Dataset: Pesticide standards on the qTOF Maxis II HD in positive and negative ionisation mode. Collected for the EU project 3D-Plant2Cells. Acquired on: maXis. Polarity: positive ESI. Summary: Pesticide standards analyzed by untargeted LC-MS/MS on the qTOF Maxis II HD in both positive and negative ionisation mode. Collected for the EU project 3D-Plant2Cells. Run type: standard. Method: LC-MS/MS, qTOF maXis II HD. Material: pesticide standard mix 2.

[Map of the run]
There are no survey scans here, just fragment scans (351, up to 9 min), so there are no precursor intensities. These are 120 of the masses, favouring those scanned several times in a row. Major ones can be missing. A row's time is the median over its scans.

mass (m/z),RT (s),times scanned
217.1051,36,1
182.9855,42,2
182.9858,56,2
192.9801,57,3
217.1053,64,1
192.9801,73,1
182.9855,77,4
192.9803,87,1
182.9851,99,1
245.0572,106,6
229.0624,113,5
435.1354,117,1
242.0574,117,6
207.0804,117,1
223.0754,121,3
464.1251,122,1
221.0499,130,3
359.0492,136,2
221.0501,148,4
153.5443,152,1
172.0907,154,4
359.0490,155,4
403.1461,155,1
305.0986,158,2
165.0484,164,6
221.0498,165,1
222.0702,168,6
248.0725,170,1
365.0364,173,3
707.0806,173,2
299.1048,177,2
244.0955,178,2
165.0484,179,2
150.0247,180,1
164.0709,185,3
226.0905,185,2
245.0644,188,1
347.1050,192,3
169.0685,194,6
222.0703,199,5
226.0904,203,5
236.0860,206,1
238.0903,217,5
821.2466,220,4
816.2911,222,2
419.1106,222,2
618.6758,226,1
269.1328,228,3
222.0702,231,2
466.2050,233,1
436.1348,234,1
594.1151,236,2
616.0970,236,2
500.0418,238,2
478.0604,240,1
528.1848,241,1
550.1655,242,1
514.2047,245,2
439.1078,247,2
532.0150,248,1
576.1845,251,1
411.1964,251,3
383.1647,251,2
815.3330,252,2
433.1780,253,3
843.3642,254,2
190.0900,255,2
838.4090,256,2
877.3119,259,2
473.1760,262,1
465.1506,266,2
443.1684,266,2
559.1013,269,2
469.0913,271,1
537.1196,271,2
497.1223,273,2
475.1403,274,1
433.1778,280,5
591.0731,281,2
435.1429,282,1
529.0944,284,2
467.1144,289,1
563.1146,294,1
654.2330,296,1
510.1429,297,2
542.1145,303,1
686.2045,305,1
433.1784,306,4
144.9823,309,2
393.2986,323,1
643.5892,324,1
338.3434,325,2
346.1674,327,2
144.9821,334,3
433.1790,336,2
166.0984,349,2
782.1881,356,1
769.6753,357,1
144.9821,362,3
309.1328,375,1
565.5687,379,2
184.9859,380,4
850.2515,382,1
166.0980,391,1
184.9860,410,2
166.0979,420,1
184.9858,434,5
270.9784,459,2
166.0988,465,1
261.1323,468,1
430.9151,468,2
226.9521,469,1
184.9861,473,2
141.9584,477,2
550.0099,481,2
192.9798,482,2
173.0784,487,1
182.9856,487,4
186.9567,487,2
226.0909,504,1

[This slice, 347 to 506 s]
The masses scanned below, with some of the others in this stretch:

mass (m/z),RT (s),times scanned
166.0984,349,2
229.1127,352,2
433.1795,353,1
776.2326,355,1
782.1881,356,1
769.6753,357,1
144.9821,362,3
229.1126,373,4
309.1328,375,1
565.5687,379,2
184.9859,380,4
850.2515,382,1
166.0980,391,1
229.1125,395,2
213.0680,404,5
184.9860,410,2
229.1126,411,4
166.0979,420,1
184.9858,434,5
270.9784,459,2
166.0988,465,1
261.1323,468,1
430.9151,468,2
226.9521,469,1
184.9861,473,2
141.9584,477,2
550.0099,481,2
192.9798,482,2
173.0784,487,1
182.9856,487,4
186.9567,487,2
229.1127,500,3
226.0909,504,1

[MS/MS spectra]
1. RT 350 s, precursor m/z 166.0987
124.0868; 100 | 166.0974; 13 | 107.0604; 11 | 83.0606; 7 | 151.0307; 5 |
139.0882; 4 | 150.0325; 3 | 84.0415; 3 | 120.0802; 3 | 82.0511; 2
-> Likely formula C8H11N3O ([M+H]+, ion C8H12N3O+). (p = 0.83).
Peaks:
  166.0974 C8H12N3O+ (precursor)
  124.0868 C6H10N3+ loss of C2H2O
  107.0604 C6H7N2+ loss of C2H5NO
  83.0606 C4H7N2+ loss of C4H5NO

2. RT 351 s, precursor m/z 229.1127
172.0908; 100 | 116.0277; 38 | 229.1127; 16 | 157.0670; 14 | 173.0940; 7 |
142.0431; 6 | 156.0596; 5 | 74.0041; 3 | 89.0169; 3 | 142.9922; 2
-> Neutral formula C9H16N4OS ([M+H]+); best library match Tebuthiuron, SMILES CNC(=O)N(C)c1nnc(C(C)(C)C)s1.
Peaks:
  229.1127 C9H17N4OS+ (precursor)
  172.0908 C7H14N3S+ loss of C2H3NO
  156.0596 C6H10N3S+ loss of C3H7NO
  142.0431 C5H8N3S+ loss of C4H9NO
  116.0277 C3H6N3S+
  89.0169 C2H5N2S+

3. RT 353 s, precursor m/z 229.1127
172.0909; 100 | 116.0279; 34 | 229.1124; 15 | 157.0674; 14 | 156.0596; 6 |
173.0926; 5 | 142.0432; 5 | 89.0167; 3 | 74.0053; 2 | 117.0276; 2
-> [M+H]+ of Tebuthiuron (C9H16N4OS); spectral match. CNC(=O)N(C)c1nnc(C(C)(C)C)s1.
Peaks:
  229.1124 C9H17N4OS+ (precursor)
  172.0909 C7H14N3S+ loss of C2H3NO
  156.0596 C6H10N3S+ loss of C3H7NO
  142.0432 C5H8N3S+ loss of C4H9NO
  116.0279 C3H6N3S+
  89.0167 C2H5N2S+
  74.0053 C2H4NS+

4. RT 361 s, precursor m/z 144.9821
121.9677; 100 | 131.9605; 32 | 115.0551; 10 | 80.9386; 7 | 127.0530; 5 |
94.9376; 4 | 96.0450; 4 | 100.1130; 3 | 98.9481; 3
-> Reads as inorganic or metal-containing ion. (p = 0.80)

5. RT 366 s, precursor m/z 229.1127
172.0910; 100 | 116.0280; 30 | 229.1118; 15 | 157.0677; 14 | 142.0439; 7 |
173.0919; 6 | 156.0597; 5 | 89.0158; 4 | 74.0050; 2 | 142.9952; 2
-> [M+H]+, C9H16N4OS, N(C)(C(=O)NC)c1nnc(C(C)(C)C)s1, Tebuthiuron [level 2].
Peaks:
  229.1118 C9H17N4OS+ (precursor)
  172.0910 C7H14N3S+ loss of C2H3NO
  156.0597 C6H10N3S+ loss of C3H7NO
  142.0439 C5H8N3S+ loss of C4H9NO
  116.0280 C3H6N3S+

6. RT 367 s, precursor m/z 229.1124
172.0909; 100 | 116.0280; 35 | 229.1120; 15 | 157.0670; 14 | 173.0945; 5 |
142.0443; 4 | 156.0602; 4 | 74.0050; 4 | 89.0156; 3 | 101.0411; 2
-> [M+H]+, C9H16N4OS, CNC(=O)N(C)c1nnc(C(C)(C)C)s1, Tebuthiuron [level 2].
Peaks:
  229.1120 C9H17N4OS+ (precursor)
  172.0909 C7H14N3S+ loss of C2H3NO
  156.0602 C6H10N3S+ loss of C3H7NO
  142.0443 C5H8N3S+ loss of C4H9NO
  116.0280 C3H6N3S+

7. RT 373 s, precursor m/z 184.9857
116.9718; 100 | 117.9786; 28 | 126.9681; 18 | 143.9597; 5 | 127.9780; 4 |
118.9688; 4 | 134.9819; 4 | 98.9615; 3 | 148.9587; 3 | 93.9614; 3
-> Reads as inorganic or metal-containing ion. (p = 0.80)

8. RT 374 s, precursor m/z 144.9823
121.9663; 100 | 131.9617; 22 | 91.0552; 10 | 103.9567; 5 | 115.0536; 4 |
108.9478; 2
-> Reads as inorganic or metal-containing ion. (p = 0.80)

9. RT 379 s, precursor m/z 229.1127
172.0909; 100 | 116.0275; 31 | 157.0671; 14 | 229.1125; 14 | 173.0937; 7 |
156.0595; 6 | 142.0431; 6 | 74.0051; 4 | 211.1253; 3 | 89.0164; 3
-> Tebuthiuron, C9H16N4OS, [M+H]+, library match (level 2). SMILES N(C)(C(=O)NC)c1nnc(C(C)(C)C)s1. Class: Organoheterocyclic compounds / Azoles.
Peaks:
  229.1125 C9H17N4OS+ (precursor)
  172.0909 C7H14N3S+ loss of C2H3NO
  156.0595 C6H10N3S+ loss of C3H7NO
  142.0431 C5H8N3S+ loss of C4H9NO
  116.0275 C3H6N3S+
  89.0164 C2H5N2S+
  74.0051 C2H4NS+

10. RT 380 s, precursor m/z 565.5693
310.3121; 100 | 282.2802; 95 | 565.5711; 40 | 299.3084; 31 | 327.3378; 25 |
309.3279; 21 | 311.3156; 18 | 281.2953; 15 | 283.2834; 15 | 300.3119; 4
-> Likely N-[2-(hexadecanoylamino)ethyl]octadecanamide, CCCCCCCCCCCCCCCCCC(=O)NCCNC(=O)CCCCCCCCCCCCCCC or a close isomer (C36H72N2O2, [M+H]+). (p = 0.73).
Peaks:
  565.5711 C36H73N2O2+ (precursor)
  327.3378 C20H43N2O+
  310.3121 C20H40NO+
  309.3279 C20H41N2+
  282.2802 C18H36NO+
  281.2953 C18H37N2+

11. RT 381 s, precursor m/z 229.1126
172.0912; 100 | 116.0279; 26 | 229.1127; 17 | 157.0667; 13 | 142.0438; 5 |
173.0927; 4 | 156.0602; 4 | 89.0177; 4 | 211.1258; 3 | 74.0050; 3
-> [M+H]+, C9H16N4OS, CC(C)(C)c1nnc(N(C)C(=O)NC)s1, Tebuthiuron [level 2] Stereochemistry is not determined. Class: Organoheterocyclic compounds > Azoles.
Peaks:
  229.1127 C9H17N4OS+ (precursor)
  172.0912 C7H14N3S+ loss of C2H3NO
  156.0602 C6H10N3S+ loss of C3H7NO
  142.0438 C5H8N3S+ loss of C4H9NO
  116.0279 C3H6N3S+
  89.0177 C2H5N2S+

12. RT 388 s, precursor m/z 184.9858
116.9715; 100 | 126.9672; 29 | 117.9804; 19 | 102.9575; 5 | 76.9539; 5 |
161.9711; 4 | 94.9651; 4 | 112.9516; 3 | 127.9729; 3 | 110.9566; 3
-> Reads as inorganic or metal-containing ion. (p = 0.80)

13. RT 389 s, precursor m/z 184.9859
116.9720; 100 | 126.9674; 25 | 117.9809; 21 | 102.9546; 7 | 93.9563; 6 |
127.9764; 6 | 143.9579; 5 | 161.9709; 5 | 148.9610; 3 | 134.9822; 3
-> Reads as inorganic or metal-containing ion. (p = 0.80)

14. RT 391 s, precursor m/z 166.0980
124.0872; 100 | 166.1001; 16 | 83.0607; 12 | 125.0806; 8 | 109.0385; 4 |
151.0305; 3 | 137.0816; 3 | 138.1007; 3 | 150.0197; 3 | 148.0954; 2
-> Likely formula C8H11N3O ([M+H]+, ion C8H12N3O+). This scan alone may not settle the call. (p = 0.84).
Peaks:
  124.0872 C6H10N3+ loss of C2H2O
  83.0607 C4H7N2+ loss of C4H5NO
Candidates for C8H11N3O [M+H]+, with the chance of each:
  N-(2,5-dimethylpyrimidin-4-yl)acetamide, CC(=O)Nc1nc(C)ncc1C (in silico): 8%
  CC(=O)Nc1cnc(C)nc1C (in silico): 4%
  CC(=O)Nc1nc(C)cnc1C (in silico): 3%
  something else: 85%

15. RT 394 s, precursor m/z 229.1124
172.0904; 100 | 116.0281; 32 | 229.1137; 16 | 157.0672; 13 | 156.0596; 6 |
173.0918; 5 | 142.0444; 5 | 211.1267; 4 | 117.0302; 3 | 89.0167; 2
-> [M+H]+ of Tebuthiuron (C9H16N4OS); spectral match. C(=O)(NC)N(C)c1nnc(C(C)(C)C)s1. Class: Organoheterocyclic compounds / Azoles.
Peaks:
  229.1137 C9H17N4OS+ (precursor)
  172.0904 C7H14N3S+ loss of C2H3NO
  156.0596 C6H10N3S+ loss of C3H7NO
  142.0444 C5H8N3S+ loss of C4H9NO
  116.0281 C3H6N3S+
  89.0167 C2H5N2S+

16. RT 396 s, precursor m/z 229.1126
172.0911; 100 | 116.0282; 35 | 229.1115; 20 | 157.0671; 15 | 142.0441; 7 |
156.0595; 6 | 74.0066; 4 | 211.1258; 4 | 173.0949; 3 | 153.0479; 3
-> [M+H]+, C9H16N4OS, CNC(=O)N(C)c1nnc(C(C)(C)C)s1, Tebuthiuron [level 2].
Peaks:
  229.1115 C9H17N4OS+ (precursor)
  172.0911 C7H14N3S+ loss of C2H3NO
  156.0595 C6H10N3S+ loss of C3H7NO
  142.0441 C5H8N3S+ loss of C4H9NO
  116.0282 C3H6N3S+
  74.0066 C2H4NS+

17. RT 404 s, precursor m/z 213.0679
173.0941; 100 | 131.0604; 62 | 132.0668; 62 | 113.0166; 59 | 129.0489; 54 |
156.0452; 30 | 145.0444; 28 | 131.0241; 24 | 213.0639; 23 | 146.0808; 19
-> No confident formula. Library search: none.

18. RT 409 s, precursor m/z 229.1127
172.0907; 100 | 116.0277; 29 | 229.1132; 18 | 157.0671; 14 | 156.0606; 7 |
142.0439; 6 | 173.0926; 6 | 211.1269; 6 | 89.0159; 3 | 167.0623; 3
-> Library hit: Tebuthiuron; C9H16N4OS; [M+H]+; CNC(=O)N(C)c1nnc(C(C)(C)C)s1.
Peaks:
  229.1132 C9H17N4OS+ (precursor)
  172.0907 C7H14N3S+ loss of C2H3NO
  142.0439 C5H8N3S+ loss of C4H9NO
  116.0277 C3H6N3S+

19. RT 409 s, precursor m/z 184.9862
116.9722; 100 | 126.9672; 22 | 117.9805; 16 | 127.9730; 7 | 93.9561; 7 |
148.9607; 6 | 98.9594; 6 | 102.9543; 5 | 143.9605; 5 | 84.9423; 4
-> Reads as inorganic or metal-containing ion. (p = 0.65)

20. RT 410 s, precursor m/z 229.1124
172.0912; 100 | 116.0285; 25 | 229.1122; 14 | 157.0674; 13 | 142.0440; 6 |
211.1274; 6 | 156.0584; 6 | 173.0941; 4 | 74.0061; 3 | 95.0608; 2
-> [M+H]+ of Tebuthiuron (C9H16N4OS); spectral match. CNC(=O)N(C)c1nnc(C(C)(C)C)s1.
Peaks:
  229.1122 C9H17N4OS+ (precursor)
  172.0912 C7H14N3S+ loss of C2H3NO
  142.0440 C5H8N3S+ loss of C4H9NO
  116.0285 C3H6N3S+
  74.0061 C2H4NS+

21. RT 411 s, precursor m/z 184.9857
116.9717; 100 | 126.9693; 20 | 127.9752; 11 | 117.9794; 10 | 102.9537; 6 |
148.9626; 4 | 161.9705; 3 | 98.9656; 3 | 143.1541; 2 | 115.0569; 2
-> Reads as inorganic or metal-containing ion. (p = 0.80)

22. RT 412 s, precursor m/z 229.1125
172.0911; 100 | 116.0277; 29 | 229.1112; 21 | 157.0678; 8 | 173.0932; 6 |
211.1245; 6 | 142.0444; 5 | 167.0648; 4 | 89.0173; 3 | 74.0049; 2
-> [M+H]+ of Tebuthiuron (C9H16N4OS); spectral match. C(C)(C)(C)c1nnc(N(C)C(=O)NC)s1.
Peaks:
  229.1112 C9H17N4OS+ (precursor)
  172.0911 C7H14N3S+ loss of C2H3NO
  142.0444 C5H8N3S+ loss of C4H9NO
  116.0277 C3H6N3S+
  89.0173 C2H5N2S+

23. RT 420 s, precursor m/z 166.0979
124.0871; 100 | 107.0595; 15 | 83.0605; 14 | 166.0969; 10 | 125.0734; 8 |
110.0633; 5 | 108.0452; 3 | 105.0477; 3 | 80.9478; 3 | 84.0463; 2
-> Likely formula C8H11N3O ([M+H]+, ion C8H12N3O+). This scan alone may not settle the call. (p = 0.84).
Peaks:
  166.0969 C8H12N3O+ (precursor)
  124.0871 C6H10N3+ loss of C2H2O
  83.0605 C4H7N2+ loss of C4H5NO
Candidates for C8H11N3O [M+H]+, with the chance of each:
  N-(2,5-dimethylpyrimidin-4-yl)acetamide, CC(=O)Nc1nc(C)ncc1C (in silico): 8%
  CC(=O)Nc1cnc(C)nc1C (in silico): 4%
  CC(=O)Nc1nc(C)cnc1C (in silico): 3%
  something else: 85%

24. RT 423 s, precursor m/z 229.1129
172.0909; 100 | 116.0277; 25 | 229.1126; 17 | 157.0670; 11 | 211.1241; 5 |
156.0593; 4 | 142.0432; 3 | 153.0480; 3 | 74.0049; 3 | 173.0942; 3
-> Level 2: Tebuthiuron | C9H16N4OS | [M+H]+ | CNC(=O)N(C)c1nnc(C(C)(C)C)s1.
Peaks:
  229.1126 C9H17N4OS+ (precursor)
  172.0909 C7H14N3S+ loss of C2H3NO
  156.0593 C6H10N3S+ loss of C3H7NO
  142.0432 C5H8N3S+ loss of C4H9NO
  116.0277 C3H6N3S+

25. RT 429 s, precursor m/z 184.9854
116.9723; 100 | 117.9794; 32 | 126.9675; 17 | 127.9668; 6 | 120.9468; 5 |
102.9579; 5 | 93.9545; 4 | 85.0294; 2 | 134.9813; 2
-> Reads as inorganic or metal-containing ion. (p = 0.80)

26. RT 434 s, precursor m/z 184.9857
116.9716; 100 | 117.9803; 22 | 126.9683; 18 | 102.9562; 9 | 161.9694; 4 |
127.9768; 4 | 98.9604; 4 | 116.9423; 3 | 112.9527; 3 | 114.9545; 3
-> Reads as inorganic or metal-containing ion. (p = 0.80)

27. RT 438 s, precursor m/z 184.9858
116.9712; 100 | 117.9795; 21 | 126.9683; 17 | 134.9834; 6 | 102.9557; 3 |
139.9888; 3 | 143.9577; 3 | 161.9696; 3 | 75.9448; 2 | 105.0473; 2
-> Reads as inorganic or metal-containing ion. (p = 0.80)

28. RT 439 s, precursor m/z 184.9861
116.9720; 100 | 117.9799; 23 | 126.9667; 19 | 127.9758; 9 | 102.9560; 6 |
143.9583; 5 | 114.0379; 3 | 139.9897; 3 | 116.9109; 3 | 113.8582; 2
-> Reads as inorganic or metal-containing ion. (p = 0.80)

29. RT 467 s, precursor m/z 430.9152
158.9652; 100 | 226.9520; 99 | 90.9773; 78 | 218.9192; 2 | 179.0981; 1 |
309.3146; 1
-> Reads as salt cluster ion. (p = 0.80)

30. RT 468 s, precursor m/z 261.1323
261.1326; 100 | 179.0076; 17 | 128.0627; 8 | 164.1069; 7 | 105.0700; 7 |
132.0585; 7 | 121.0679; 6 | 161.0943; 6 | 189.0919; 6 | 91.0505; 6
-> Small ions: 105.0700 C8H9+. No confident formula. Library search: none.

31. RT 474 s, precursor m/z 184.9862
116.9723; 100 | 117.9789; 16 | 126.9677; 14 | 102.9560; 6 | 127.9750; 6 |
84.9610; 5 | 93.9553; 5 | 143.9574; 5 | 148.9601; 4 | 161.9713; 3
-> Reads as inorganic or metal-containing ion. (p = 0.80)

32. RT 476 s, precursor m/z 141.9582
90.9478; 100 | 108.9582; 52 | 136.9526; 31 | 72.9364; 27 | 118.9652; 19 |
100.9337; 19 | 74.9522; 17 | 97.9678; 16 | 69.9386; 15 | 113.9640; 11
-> Reads as inorganic or metal-containing ion. (p = 0.80)

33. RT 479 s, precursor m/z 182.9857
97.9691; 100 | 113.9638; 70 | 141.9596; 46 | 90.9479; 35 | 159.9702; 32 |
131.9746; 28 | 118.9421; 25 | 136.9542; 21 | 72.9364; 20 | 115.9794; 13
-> Reads as inorganic or metal-containing ion. (p = 0.80)

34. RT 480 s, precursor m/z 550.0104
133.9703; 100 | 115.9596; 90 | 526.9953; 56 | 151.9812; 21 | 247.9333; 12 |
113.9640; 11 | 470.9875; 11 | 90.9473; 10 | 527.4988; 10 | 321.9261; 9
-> Reads as inorganic or metal-containing ion. (p = 0.80)

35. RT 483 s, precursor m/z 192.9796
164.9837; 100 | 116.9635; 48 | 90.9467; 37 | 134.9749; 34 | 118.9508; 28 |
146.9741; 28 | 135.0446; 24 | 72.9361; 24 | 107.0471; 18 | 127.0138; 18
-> Reads as inorganic or metal-containing ion. (p = 0.65)

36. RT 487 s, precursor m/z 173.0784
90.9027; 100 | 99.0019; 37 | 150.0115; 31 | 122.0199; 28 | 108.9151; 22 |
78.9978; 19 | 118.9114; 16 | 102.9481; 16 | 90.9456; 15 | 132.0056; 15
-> Best ion formula, uncertain: C6H14NaO4+. This spectrum alone may not be enough to confirm it. Some main peaks are unassigned, so the spectrum may be mixed.

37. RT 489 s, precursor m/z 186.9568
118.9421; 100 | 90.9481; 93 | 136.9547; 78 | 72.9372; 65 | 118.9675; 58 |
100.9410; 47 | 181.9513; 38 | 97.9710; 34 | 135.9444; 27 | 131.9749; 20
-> Reads as inorganic or metal-containing ion. (p = 0.65)

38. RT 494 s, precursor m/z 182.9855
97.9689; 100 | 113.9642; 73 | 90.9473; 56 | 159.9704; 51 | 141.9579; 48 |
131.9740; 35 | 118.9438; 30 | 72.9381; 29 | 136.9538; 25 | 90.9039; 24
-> Reads as inorganic or metal-containing ion. (p = 0.80)

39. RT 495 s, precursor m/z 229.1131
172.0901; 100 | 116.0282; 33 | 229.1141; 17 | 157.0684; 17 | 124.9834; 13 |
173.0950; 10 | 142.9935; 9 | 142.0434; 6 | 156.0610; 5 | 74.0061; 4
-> Best ion formula, uncertain: C9H17N4OS+. This spectrum alone may not be enough to confirm it. (p = 0.63).
Peaks:
  229.1141 C9H17N4OS+ (precursor)
  172.0901 C7H14N3S+ loss of C2H3NO
  142.0434 C5H8N3S+ loss of C4H9NO
  116.0282 C3H6N3S+
  74.0061 C2H4NS+
Candidates for C9H16N4OS [M+H]+, with the chance of each:
  Tebuthiuron, CNC(=O)N(C)c1nnc(C(C)(C)C)s1: 49%
  something else: 51%

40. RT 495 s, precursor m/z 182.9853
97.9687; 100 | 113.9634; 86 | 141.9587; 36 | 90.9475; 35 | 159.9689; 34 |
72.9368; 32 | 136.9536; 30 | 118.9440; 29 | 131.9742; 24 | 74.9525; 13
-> Reads as inorganic or metal-containing ion. (p = 0.80)

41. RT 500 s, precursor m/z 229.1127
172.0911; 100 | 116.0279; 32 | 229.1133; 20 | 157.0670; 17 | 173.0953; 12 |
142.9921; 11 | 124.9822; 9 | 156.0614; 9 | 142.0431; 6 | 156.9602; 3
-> Likely Tebuthiuron, CNC(=O)N(C)c1nnc(C(C)(C)C)s1 or a close isomer (C9H16N4OS, [M+H]+). (p = 0.88).
Peaks:
  229.1133 C9H17N4OS+ (precursor)
  172.0911 C7H14N3S+ loss of C2H3NO
  142.0431 C5H8N3S+ loss of C4H9NO
  116.0279 C3H6N3S+
Candidates for C9H16N4OS [M+H]+, with the chance of each:
  Tebuthiuron, CNC(=O)N(C)c1nnc(C(C)(C)C)s1: 44%
  something else: 56%

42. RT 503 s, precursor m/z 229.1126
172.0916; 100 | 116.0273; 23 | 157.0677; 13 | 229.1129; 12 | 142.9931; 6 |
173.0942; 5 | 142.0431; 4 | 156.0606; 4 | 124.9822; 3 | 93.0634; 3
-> Neutral formula C9H16N4OS ([M+H]+); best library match Tebuthiuron, SMILES CNC(=O)N(C)c1nnc(C(C)(C)C)s1.
Peaks:
  229.1129 C9H17N4OS+ (precursor)
  172.0916 C7H14N3S+ loss of C2H3NO
  142.0431 C5H8N3S+ loss of C4H9NO
  116.0273 C3H6N3S+

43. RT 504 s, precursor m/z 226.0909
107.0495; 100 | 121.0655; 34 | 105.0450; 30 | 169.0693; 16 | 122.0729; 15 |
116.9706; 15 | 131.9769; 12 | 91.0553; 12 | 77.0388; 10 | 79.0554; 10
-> Small ions: 121.0655 C8H9O+, 107.0495 C7H7O+, 77.0388 C6H5+. No confident formula. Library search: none.

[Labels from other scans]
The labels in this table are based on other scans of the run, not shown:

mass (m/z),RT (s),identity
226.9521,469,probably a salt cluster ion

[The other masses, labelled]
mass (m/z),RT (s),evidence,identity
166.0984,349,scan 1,probably C8H11N3O [M+H]+
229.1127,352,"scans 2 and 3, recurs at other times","putatively Tebuthiuron, C9H16N4OS [M+H]+ (perhaps background, or a peak's tail)"
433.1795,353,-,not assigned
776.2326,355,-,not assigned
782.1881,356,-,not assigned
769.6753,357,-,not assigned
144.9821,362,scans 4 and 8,probably an inorganic or metal-containing ion
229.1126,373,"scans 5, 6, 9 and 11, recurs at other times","putatively Tebuthiuron, C9H16N4OS [M+H]+ (perhaps background, or a peak's tail)"
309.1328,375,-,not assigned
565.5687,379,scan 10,"likely N-[2-(hexadecanoylamino)ethyl]octadecanamide or an isomer, C36H72N2O2 [M+H]+, usually a lab contaminant"
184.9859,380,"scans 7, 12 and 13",probably an inorganic or metal-containing ion
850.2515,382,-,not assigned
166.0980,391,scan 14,probably C8H11N3O [M+H]+
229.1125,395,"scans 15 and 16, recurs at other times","putatively Tebuthiuron, C9H16N4OS [M+H]+ (perhaps background, or a peak's tail)"
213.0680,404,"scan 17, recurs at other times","not assigned (perhaps background, or a peak's tail)"
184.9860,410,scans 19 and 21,probably an inorganic or metal-containing ion
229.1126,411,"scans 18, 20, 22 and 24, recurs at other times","putatively Tebuthiuron, C9H16N4OS [M+H]+ (perhaps background, or a peak's tail)"
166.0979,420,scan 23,probably C8H11N3O [M+H]+
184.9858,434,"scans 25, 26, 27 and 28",probably an inorganic or metal-containing ion
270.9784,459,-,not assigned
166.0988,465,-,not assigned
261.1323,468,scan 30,not assigned
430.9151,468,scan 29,probably a salt cluster ion
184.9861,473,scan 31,probably an inorganic or metal-containing ion
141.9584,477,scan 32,probably an inorganic or metal-containing ion
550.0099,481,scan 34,probably an inorganic or metal-containing ion
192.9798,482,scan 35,probably an inorganic or metal-containing ion
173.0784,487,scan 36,tentatively C6H14NaO4+ (the spectrum may be mixed)
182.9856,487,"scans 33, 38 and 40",probably an inorganic or metal-containing ion
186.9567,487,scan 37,probably an inorganic or metal-containing ion
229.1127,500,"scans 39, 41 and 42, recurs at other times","likely Tebuthiuron or an isomer, C9H16N4OS [M+H]+ (perhaps background, or a peak's tail)"
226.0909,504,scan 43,not assigned